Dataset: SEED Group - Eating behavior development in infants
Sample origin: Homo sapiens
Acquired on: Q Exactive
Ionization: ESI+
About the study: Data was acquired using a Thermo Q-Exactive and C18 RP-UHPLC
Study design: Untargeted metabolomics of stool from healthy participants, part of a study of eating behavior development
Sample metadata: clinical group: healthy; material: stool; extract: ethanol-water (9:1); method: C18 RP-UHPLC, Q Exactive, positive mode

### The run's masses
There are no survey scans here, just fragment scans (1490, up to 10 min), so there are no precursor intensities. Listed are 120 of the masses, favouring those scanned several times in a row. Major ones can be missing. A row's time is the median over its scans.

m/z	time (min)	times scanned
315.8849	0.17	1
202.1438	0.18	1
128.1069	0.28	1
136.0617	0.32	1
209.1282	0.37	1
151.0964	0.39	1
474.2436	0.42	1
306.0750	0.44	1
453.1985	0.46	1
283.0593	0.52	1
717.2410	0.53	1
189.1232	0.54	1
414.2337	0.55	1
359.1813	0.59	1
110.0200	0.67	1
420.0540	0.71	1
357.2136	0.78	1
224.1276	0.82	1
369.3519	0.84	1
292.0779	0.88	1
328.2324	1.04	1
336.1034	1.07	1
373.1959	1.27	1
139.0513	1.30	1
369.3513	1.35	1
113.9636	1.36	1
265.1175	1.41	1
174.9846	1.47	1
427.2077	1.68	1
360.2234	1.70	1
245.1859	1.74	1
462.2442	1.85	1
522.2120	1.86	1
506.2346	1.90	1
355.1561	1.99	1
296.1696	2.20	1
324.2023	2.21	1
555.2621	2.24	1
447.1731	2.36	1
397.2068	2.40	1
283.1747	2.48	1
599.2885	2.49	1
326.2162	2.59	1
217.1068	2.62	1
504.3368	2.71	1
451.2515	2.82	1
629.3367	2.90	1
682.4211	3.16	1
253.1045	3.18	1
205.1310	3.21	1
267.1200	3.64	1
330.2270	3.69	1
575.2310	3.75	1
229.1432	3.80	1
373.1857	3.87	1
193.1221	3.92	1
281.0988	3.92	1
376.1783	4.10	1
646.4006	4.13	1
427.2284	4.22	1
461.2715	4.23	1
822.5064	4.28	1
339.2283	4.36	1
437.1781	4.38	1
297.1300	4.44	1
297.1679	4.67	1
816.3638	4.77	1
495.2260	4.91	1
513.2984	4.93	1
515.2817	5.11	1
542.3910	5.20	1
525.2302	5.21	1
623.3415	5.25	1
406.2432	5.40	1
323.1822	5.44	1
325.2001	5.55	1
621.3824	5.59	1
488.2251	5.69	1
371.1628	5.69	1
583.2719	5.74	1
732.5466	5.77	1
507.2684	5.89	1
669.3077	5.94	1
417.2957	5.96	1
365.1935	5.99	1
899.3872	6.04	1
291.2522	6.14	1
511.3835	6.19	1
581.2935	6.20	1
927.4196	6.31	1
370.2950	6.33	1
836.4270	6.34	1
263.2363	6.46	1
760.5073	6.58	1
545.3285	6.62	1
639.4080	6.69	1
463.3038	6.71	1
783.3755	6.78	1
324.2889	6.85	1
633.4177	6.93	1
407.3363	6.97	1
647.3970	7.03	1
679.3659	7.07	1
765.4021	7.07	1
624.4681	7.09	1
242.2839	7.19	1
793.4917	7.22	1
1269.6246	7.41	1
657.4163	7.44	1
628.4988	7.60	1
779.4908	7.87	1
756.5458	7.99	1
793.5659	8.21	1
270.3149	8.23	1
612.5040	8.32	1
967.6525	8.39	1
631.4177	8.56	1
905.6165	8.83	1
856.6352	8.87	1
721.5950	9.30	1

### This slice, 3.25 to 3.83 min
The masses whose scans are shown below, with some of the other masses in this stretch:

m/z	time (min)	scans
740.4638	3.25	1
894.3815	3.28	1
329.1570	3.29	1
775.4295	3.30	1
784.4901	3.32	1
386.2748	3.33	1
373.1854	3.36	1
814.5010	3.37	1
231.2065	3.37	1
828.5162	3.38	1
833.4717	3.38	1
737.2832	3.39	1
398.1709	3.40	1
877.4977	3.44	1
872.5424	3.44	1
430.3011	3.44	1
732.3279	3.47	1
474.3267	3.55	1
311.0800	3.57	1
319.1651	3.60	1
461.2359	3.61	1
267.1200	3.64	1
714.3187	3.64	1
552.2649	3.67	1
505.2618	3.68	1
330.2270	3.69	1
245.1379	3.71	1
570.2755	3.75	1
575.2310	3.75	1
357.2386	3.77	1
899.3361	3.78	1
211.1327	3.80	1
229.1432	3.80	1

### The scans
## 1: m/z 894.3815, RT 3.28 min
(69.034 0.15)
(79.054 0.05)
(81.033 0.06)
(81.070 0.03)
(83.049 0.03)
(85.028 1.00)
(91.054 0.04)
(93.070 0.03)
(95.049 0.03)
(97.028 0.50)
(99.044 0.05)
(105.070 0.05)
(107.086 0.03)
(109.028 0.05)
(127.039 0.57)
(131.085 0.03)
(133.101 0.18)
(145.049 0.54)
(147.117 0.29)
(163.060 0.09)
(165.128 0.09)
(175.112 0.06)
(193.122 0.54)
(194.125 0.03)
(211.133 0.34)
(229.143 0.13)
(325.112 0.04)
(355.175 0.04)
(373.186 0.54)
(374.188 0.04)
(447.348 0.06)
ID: Tentative composition C36H64NO24+.
Peak formulas, by exact mass:
69.034 C4H5O+
79.054 C6H7+
81.033 C5H5O+
85.028 C4H5O2+
97.028 C5H5O2+
99.044 C5H7O2+
105.070 C8H9+
109.028 C6H5O2+
127.039 C6H7O3+
145.049 C6H9O4+
147.117 C11H15+
163.060 C6H11O5+
165.128 C11H17O+
175.112 C12H15O+
193.122 C12H17O2+
211.133 C12H19O3+
229.143 C12H21O4+
355.175 C18H27O7+
373.186 C18H29O8+
447.348 C28H47O4+

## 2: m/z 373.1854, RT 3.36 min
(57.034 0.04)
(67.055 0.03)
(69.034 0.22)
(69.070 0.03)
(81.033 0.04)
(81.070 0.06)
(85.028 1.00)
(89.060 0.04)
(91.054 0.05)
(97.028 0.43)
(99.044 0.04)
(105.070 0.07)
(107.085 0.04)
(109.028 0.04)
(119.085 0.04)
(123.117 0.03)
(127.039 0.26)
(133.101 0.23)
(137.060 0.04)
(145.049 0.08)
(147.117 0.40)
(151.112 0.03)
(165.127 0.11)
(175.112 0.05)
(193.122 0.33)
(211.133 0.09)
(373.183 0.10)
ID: The ion is C18H29O8+.
Peak formulas, by exact mass:
57.034 C3H5O+
69.034 C4H5O+
81.070 C6H9+
85.028 C4H5O2+
91.054 C7H7+
97.028 C5H5O2+
105.070 C8H9+
127.039 C6H7O3+
137.060 C8H9O2+
145.049 C6H9O4+
147.117 C11H15+
165.127 C11H17O+
175.112 C12H15O+
193.122 C12H17O2+
211.133 C12H19O3+
373.183 precursor

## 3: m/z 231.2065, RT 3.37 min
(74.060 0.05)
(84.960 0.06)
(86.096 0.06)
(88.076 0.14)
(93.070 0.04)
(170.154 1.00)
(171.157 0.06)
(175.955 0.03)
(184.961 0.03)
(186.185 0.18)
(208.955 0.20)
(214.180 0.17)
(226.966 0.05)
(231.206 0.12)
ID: Likely formula C12H26N2O2 ([M+H]+, ion C12H27N2O2+).
Ranked candidates for C12H26N2O2 [M+H]+:
N-[2-(2-hydroxyethylamino)ethyl]octanamide, CCCCCCCC(=O)NCCNCCO (20%)
not listed (80%)
Peak formulas, by exact mass:
74.060 C3H8NO+
86.096 C5H12N+
88.076 C4H10NO+
93.070 C7H9+
170.154 C10H20NO+
186.185 C11H24NO+
214.180 C12H24NO2+
231.206 precursor

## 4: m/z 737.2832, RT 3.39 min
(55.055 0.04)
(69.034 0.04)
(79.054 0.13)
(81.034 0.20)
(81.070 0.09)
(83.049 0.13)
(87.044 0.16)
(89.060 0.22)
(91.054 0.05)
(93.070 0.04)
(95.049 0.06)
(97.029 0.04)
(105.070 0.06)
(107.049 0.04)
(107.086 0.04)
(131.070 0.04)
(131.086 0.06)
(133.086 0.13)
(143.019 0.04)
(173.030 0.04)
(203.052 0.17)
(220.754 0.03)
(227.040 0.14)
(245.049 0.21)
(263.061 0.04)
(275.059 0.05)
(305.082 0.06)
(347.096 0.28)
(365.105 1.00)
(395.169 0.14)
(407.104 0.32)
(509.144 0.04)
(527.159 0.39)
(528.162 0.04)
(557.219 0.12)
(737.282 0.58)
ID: Tentative composition C30H50NaO19+. This ion alone may not settle the call.
Peak formulas, by exact mass:
55.055 C4H7+
79.054 C6H7+
81.034 C5H5O+
81.070 C6H9+
83.049 C5H7O+
87.044 C4H7O2+
89.060 C4H9O2+
91.054 C7H7+
95.049 C6H7O+
105.070 C8H9+
131.070 C6H11O3+
131.086 C10H11+
203.052 C6H12NaO6+
227.040 C6H11O9+
245.049 C6H13O10+
263.061 C6H15O11+
305.082 C19H13O4+
365.105 C12H22NaO11+
407.104 C12H23O15+
557.219 C24H38NaO13+
737.282 precursor

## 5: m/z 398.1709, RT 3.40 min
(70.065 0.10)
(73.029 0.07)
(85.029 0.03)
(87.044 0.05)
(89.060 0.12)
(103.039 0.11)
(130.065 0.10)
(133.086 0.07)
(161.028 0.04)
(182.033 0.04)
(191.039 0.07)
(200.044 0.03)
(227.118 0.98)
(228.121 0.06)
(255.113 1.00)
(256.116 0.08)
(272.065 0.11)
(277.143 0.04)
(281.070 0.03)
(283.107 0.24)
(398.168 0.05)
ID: Likely formula C21H23N3O5 ([M+H]+, ion C21H24N3O5+). Likely class: Carboxylic acids and derivatives.
Peak formulas, by exact mass:
70.065 C4H8N+
73.029 C3H5O2+
87.044 C4H7O2+
103.039 C4H7O3+
130.065 C9H8N+
227.118 C14H15N2O+
255.113 C15H15N2O2+
277.143 C16H21O4+
283.107 C16H15N2O3+
398.168 precursor

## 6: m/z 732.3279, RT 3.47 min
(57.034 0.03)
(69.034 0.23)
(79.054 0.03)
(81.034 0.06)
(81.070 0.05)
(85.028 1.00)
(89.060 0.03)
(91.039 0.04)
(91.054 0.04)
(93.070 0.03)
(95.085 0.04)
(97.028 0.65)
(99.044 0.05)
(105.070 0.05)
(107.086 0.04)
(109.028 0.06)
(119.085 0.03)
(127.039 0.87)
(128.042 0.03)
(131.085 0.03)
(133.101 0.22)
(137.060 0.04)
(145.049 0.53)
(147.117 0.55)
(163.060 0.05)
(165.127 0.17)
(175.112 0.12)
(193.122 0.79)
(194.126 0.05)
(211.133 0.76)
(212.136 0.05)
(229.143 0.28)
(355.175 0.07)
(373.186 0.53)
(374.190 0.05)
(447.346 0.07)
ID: Likely formula C30H50O19 ([M+NH4]+, ion C30H54NO19+).
Peak formulas, by exact mass:
69.034 C4H5O+
81.034 C5H5O+
81.070 C6H9+
85.028 C4H5O2+
91.054 C7H7+
97.028 C5H5O2+
99.044 C5H7O2+
105.070 C8H9+
107.086 C8H11+
109.028 C6H5O2+
127.039 C6H7O3+
137.060 C8H9O2+
145.049 C6H9O4+
147.117 C11H15+
163.060 C6H11O5+
165.127 C11H17O+
175.112 C12H15O+
193.122 C12H17O2+
211.133 C12H19O3+
229.143 C12H21O4+
355.175 C18H27O7+
373.186 C18H29O8+

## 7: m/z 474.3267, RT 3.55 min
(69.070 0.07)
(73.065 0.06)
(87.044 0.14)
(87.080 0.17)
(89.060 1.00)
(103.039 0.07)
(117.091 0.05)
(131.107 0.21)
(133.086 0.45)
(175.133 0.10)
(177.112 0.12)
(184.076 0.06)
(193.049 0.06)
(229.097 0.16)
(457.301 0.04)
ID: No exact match. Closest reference: undecaethylene glycol, OCCOCCOCCOCCOCCOCCOCCOCCOCCOCCOCCO ([M+NH4]+ 520.3328), shifted by -46.0055 (-CH2O2). That gives C21H44O10 ([M+NH4]+). The formula is firmer than the structure.
Peak formulas, by exact mass:
73.065 C4H9O+
87.044 C4H7O2+
87.080 C5H11O+
89.060 C4H9O2+
131.107 C7H15O2+
175.133 C9H19O3+
177.112 C8H17O4+
457.301 C21H45O10+

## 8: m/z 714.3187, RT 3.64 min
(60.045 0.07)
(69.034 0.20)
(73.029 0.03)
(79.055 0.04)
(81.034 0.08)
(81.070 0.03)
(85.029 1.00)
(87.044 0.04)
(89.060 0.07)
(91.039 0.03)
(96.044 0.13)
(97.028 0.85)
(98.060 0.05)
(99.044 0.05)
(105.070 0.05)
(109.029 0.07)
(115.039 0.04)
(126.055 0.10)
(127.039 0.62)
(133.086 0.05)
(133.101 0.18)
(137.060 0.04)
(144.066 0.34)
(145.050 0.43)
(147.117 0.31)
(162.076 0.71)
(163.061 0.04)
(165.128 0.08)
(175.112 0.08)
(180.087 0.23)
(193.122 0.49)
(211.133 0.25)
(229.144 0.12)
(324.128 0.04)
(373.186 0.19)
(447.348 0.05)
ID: Tentative composition C30H52NO18+.
Peak formulas, by exact mass:
60.045 C2H6NO+
69.034 C4H5O+
79.055 C6H7+
81.034 C5H5O+
85.029 C4H5O2+
87.044 C4H7O2+
89.060 C4H9O2+
96.044 C5H6NO+
97.028 C5H5O2+
98.060 C5H8NO+
99.044 C5H7O2+
105.070 C8H9+
109.029 C6H5O2+
126.055 C6H8NO2+
127.039 C6H7O3+
144.066 C6H10NO3+
145.050 C6H9O4+
147.117 C11H15+
162.076 C6H12NO4+
165.128 C11H17O+
175.112 C12H15O+
180.087 C6H14NO5+
193.122 C12H17O2+
211.133 C12H19O3+
229.144 C12H21O4+
324.128 C12H22NO9+
373.186 C18H29O8+

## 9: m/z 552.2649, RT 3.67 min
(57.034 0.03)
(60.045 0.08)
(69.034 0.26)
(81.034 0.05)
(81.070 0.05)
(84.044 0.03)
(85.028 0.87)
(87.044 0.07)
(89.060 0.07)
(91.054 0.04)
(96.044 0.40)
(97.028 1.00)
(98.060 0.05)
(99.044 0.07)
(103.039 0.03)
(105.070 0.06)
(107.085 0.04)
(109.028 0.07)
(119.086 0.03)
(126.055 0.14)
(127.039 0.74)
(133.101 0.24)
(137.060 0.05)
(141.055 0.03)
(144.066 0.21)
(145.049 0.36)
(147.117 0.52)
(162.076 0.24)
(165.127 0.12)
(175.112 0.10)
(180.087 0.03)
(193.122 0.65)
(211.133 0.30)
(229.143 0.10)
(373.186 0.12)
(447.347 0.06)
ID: The ion is C24H42NO13+.
Peak formulas, by exact mass:
69.034 C4H5O+
81.034 C5H5O+
81.070 C6H9+
85.028 C4H5O2+
87.044 C4H7O2+
89.060 C4H9O2+
91.054 C7H7+
97.028 C5H5O2+
99.044 C5H7O2+
105.070 C8H9+
109.028 C6H5O2+
127.039 C6H7O3+
137.060 C8H9O2+
145.049 C6H9O4+
147.117 C11H15+
162.076 C6H12NO4+
165.127 C11H17O+
175.112 C12H15O+
193.122 C12H17O2+
211.133 C12H19O3+
229.143 C12H21O4+
373.186 C18H29O8+

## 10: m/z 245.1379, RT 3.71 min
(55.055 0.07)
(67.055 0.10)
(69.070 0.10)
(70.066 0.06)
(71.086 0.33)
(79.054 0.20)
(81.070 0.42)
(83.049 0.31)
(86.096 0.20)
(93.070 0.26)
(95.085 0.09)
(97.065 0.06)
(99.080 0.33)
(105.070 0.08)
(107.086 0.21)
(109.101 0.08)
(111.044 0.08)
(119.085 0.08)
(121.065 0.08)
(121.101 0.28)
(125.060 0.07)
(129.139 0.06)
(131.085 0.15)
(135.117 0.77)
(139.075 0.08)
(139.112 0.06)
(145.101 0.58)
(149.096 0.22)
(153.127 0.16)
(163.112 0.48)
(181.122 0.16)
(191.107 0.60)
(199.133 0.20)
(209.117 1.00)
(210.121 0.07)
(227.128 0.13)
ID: Formula only (level 4): C12H20O5, [M+H]+.
Peak formulas, by exact mass:
55.055 C4H7+
67.055 C5H7+
69.070 C5H9+
71.086 C5H11+
79.054 C6H7+
81.070 C6H9+
83.049 C5H7O+
93.070 C7H9+
95.085 C7H11+
97.065 C6H9O+
99.080 C6H11O+
105.070 C8H9+
107.086 C8H11+
109.101 C8H13+
111.044 C6H7O2+
119.085 C9H11+
121.065 C8H9O+
121.101 C9H13+
125.060 C7H9O2+
131.085 C10H11+
135.117 C10H15+
139.075 C8H11O2+
139.112 C9H15O+
145.101 C11H13+
149.096 C10H13O+
153.127 C10H17O+
163.112 C11H15O+
181.122 C11H17O2+
191.107 C12H15O2+
199.133 C11H19O3+
209.117 C12H17O3+
227.128 C12H19O4+

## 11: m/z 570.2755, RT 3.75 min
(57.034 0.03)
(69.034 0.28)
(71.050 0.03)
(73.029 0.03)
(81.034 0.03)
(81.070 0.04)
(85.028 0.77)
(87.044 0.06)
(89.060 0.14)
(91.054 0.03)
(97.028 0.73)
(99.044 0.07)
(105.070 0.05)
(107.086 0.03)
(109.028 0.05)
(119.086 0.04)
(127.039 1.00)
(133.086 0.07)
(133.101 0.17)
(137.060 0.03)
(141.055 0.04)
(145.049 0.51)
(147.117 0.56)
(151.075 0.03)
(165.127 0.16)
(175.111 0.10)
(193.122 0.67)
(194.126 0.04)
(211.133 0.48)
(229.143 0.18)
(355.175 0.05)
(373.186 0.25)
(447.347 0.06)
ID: Likely formula C24H40O14 ([M+NH4]+, ion C24H44NO14+).
Peak formulas, by exact mass:
69.034 C4H5O+
81.070 C6H9+
85.028 C4H5O2+
87.044 C4H7O2+
89.060 C4H9O2+
97.028 C5H5O2+
99.044 C5H7O2+
105.070 C8H9+
109.028 C6H5O2+
127.039 C6H7O3+
141.055 C7H9O3+
145.049 C6H9O4+
147.117 C11H15+
165.127 C11H17O+
175.111 C12H15O+
193.122 C12H17O2+
211.133 C12H19O3+
229.143 C12H21O4+
373.186 C18H29O8+

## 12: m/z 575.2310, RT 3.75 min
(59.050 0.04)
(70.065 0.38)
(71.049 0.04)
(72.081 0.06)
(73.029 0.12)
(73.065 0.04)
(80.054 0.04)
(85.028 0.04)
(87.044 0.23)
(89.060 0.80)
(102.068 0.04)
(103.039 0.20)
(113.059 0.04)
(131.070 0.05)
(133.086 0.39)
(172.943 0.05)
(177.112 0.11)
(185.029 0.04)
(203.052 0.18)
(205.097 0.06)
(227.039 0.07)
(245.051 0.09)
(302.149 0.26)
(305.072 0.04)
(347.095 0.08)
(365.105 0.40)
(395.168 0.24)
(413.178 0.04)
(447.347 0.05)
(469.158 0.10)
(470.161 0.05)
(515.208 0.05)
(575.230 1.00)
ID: Comes out with scan 11, and together they fit one molecule, C24H40O14, as [M+NH4]+ there and [M+Na]+ here. From this scan alone: Losses from the precursor: C6H12O6 to 395.168. Low-mass fragments fit 131.070 C6H11O3+, 103.039 C4H7O3+, 89.060 C4H9O2+, 87.044 C4H7O2+, 85.028 C4H5O2+, 73.065 C4H9O+, 73.029 C3H5O2+, 72.081 C4H10N+, 70.065 C4H8N+. Often a marker: 89.060 (polyethylene glycol unit), 70.065 (proline immonium); isomers are possible.

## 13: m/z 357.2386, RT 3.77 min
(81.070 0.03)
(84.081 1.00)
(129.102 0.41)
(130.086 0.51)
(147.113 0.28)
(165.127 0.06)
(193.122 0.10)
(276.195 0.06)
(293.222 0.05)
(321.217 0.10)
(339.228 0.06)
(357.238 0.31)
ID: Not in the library, but it fragments like FA 10:1 amide of lysine offset by +58.0055 = +C2H2O2. That gives C18H32N2O5 ([M+H]+). Treat the relationship as a lead only.
Peak formulas, by exact mass:
81.070 C6H9+
84.081 C5H10N+
129.102 C6H13N2O+
130.086 C6H12NO2+
147.113 C6H15N2O2+
193.122 C12H17O2+
321.217 C18H29N2O3+
339.228 C18H31N2O4+
357.238 precursor

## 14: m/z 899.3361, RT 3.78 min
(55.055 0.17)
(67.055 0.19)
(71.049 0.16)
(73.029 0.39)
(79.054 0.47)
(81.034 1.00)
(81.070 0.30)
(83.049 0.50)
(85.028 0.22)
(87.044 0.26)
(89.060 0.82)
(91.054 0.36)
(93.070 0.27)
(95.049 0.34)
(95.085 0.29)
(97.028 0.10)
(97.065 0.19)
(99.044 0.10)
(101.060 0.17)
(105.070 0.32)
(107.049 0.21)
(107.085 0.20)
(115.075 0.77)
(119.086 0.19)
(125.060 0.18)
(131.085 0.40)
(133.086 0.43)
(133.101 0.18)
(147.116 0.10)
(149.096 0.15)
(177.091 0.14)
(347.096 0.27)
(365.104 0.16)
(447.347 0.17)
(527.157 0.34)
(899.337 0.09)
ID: Tentative composition C36H60NaO24+. This ion alone may not settle the call.
Peak formulas, by exact mass:
55.055 C4H7+
67.055 C5H7+
71.049 C4H7O+
73.029 C3H5O2+
79.054 C6H7+
81.034 C5H5O+
81.070 C6H9+
83.049 C5H7O+
85.028 C4H5O2+
87.044 C4H7O2+
89.060 C4H9O2+
91.054 C7H7+
93.070 C7H9+
95.049 C6H7O+
95.085 C7H11+
97.028 C5H5O2+
97.065 C6H9O+
99.044 C5H7O2+
101.060 C5H9O2+
105.070 C8H9+
107.049 C7H7O+
107.085 C8H11+
115.075 C6H11O2+
119.086 C9H11+
125.060 C7H9O2+
131.085 C10H11+
147.116 C11H15+
149.096 C10H13O+
177.091 C11H13O2+
365.104 C12H22NaO11+
447.347 C28H47O4+
527.157 C18H32NaO16+
899.337 precursor

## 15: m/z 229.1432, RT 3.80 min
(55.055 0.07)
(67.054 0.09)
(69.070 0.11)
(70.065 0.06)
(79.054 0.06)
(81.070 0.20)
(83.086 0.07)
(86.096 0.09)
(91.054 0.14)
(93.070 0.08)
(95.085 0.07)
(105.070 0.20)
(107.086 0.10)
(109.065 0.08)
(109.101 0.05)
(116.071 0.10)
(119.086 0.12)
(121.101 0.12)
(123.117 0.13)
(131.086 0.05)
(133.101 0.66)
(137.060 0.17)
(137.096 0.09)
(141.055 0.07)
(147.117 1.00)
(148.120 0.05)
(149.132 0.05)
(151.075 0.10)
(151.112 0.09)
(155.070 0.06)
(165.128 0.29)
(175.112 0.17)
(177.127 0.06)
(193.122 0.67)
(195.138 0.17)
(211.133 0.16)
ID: The ion is C12H21O4+.
Peak formulas, by exact mass:
55.055 C4H7+
67.054 C5H7+
69.070 C5H9+
79.054 C6H7+
81.070 C6H9+
83.086 C6H11+
91.054 C7H7+
93.070 C7H9+
95.085 C7H11+
105.070 C8H9+
107.086 C8H11+
109.065 C7H9O+
109.101 C8H13+
119.086 C9H11+
121.101 C9H13+
123.117 C9H15+
131.086 C10H11+
137.096 C9H13O+
141.055 C7H9O3+
147.117 C11H15+
149.132 C11H17+
151.075 C9H11O2+
151.112 C10H15O+
155.070 C8H11O3+
165.128 C11H17O+
175.112 C12H15O+
193.122 C12H17O2+
211.133 C12H19O3+

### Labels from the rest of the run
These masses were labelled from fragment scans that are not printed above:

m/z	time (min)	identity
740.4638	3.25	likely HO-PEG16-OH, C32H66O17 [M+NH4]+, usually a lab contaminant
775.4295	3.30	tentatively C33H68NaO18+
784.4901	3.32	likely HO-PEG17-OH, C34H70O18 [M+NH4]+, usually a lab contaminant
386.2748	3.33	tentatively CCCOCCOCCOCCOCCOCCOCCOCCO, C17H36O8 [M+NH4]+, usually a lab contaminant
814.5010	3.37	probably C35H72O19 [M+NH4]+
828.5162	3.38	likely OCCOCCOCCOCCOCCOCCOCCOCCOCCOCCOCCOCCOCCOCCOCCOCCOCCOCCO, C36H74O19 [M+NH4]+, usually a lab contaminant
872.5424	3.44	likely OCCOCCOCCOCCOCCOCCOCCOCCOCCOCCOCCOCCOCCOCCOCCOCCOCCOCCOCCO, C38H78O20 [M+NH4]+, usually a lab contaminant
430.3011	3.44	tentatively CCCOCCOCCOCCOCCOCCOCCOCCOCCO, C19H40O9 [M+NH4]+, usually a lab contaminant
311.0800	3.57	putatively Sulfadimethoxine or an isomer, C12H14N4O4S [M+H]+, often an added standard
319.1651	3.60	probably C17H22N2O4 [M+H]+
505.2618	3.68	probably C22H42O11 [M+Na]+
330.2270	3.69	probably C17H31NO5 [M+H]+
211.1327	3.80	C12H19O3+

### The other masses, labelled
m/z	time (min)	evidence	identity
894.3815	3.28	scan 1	tentatively C36H64NO24+
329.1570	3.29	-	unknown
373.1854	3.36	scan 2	C18H29O8+
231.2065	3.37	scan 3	probably C12H26N2O2 [M+H]+
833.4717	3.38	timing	probably [M+Na]+ of the molecule that gives 828.5162 (C36H74O19), usually a lab contaminant
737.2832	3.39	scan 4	tentatively C30H50NaO19+
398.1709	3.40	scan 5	probably C21H23N3O5 [M+H]+
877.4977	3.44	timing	probably [M+Na]+ of the molecule that gives 872.5424 (C38H78O20), usually a lab contaminant
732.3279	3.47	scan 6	probably C30H50O19 [M+NH4]+
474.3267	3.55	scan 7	probably C21H44O10 [M+NH4]+
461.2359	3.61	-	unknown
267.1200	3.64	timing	probably [M+Na]+ of the molecule that gives 245.1379 (C12H20O5)
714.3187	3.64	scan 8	tentatively C30H52NO18+
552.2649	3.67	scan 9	C24H42NO13+
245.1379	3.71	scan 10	probably C12H20O5 [M+H]+
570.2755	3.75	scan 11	probably C24H40O14 [M+NH4]+
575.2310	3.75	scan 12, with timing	probably [M+Na]+ of the molecule that gives 570.2755 (C24H40O14)
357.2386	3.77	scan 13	probably C18H32N2O5 [M+H]+
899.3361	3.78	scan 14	tentatively C36H60NaO24+
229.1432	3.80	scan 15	C12H21O4+

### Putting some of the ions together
- At 3.38 min, 2 masses probably come from one molecule, likely OCCOCCOCCOCCOCCOCCOCCOCCOCCOCCOCCOCCOCCOCCOCCOCCOCCOCCO (C36H74O19), usually a lab contaminant: 828.5162 [M+NH4]+ and 833.4717 [M+Na]+.
- At 3.44 min, 2 masses probably come from one molecule, likely OCCOCCOCCOCCOCCOCCOCCOCCOCCOCCOCCOCCOCCOCCOCCOCCOCCOCCOCCO (C38H78O20), usually a lab contaminant: 872.5424 [M+NH4]+ and 877.4977 [M+Na]+.
- At 3.71 min, 2 masses probably come from one molecule, C12H20O5: 245.1379 [M+H]+ and 267.1200 [M+Na]+.
- At 3.75 min, 2 masses probably come from one molecule, C24H40O14: 570.2755 [M+NH4]+ and 575.2310 [M+Na]+.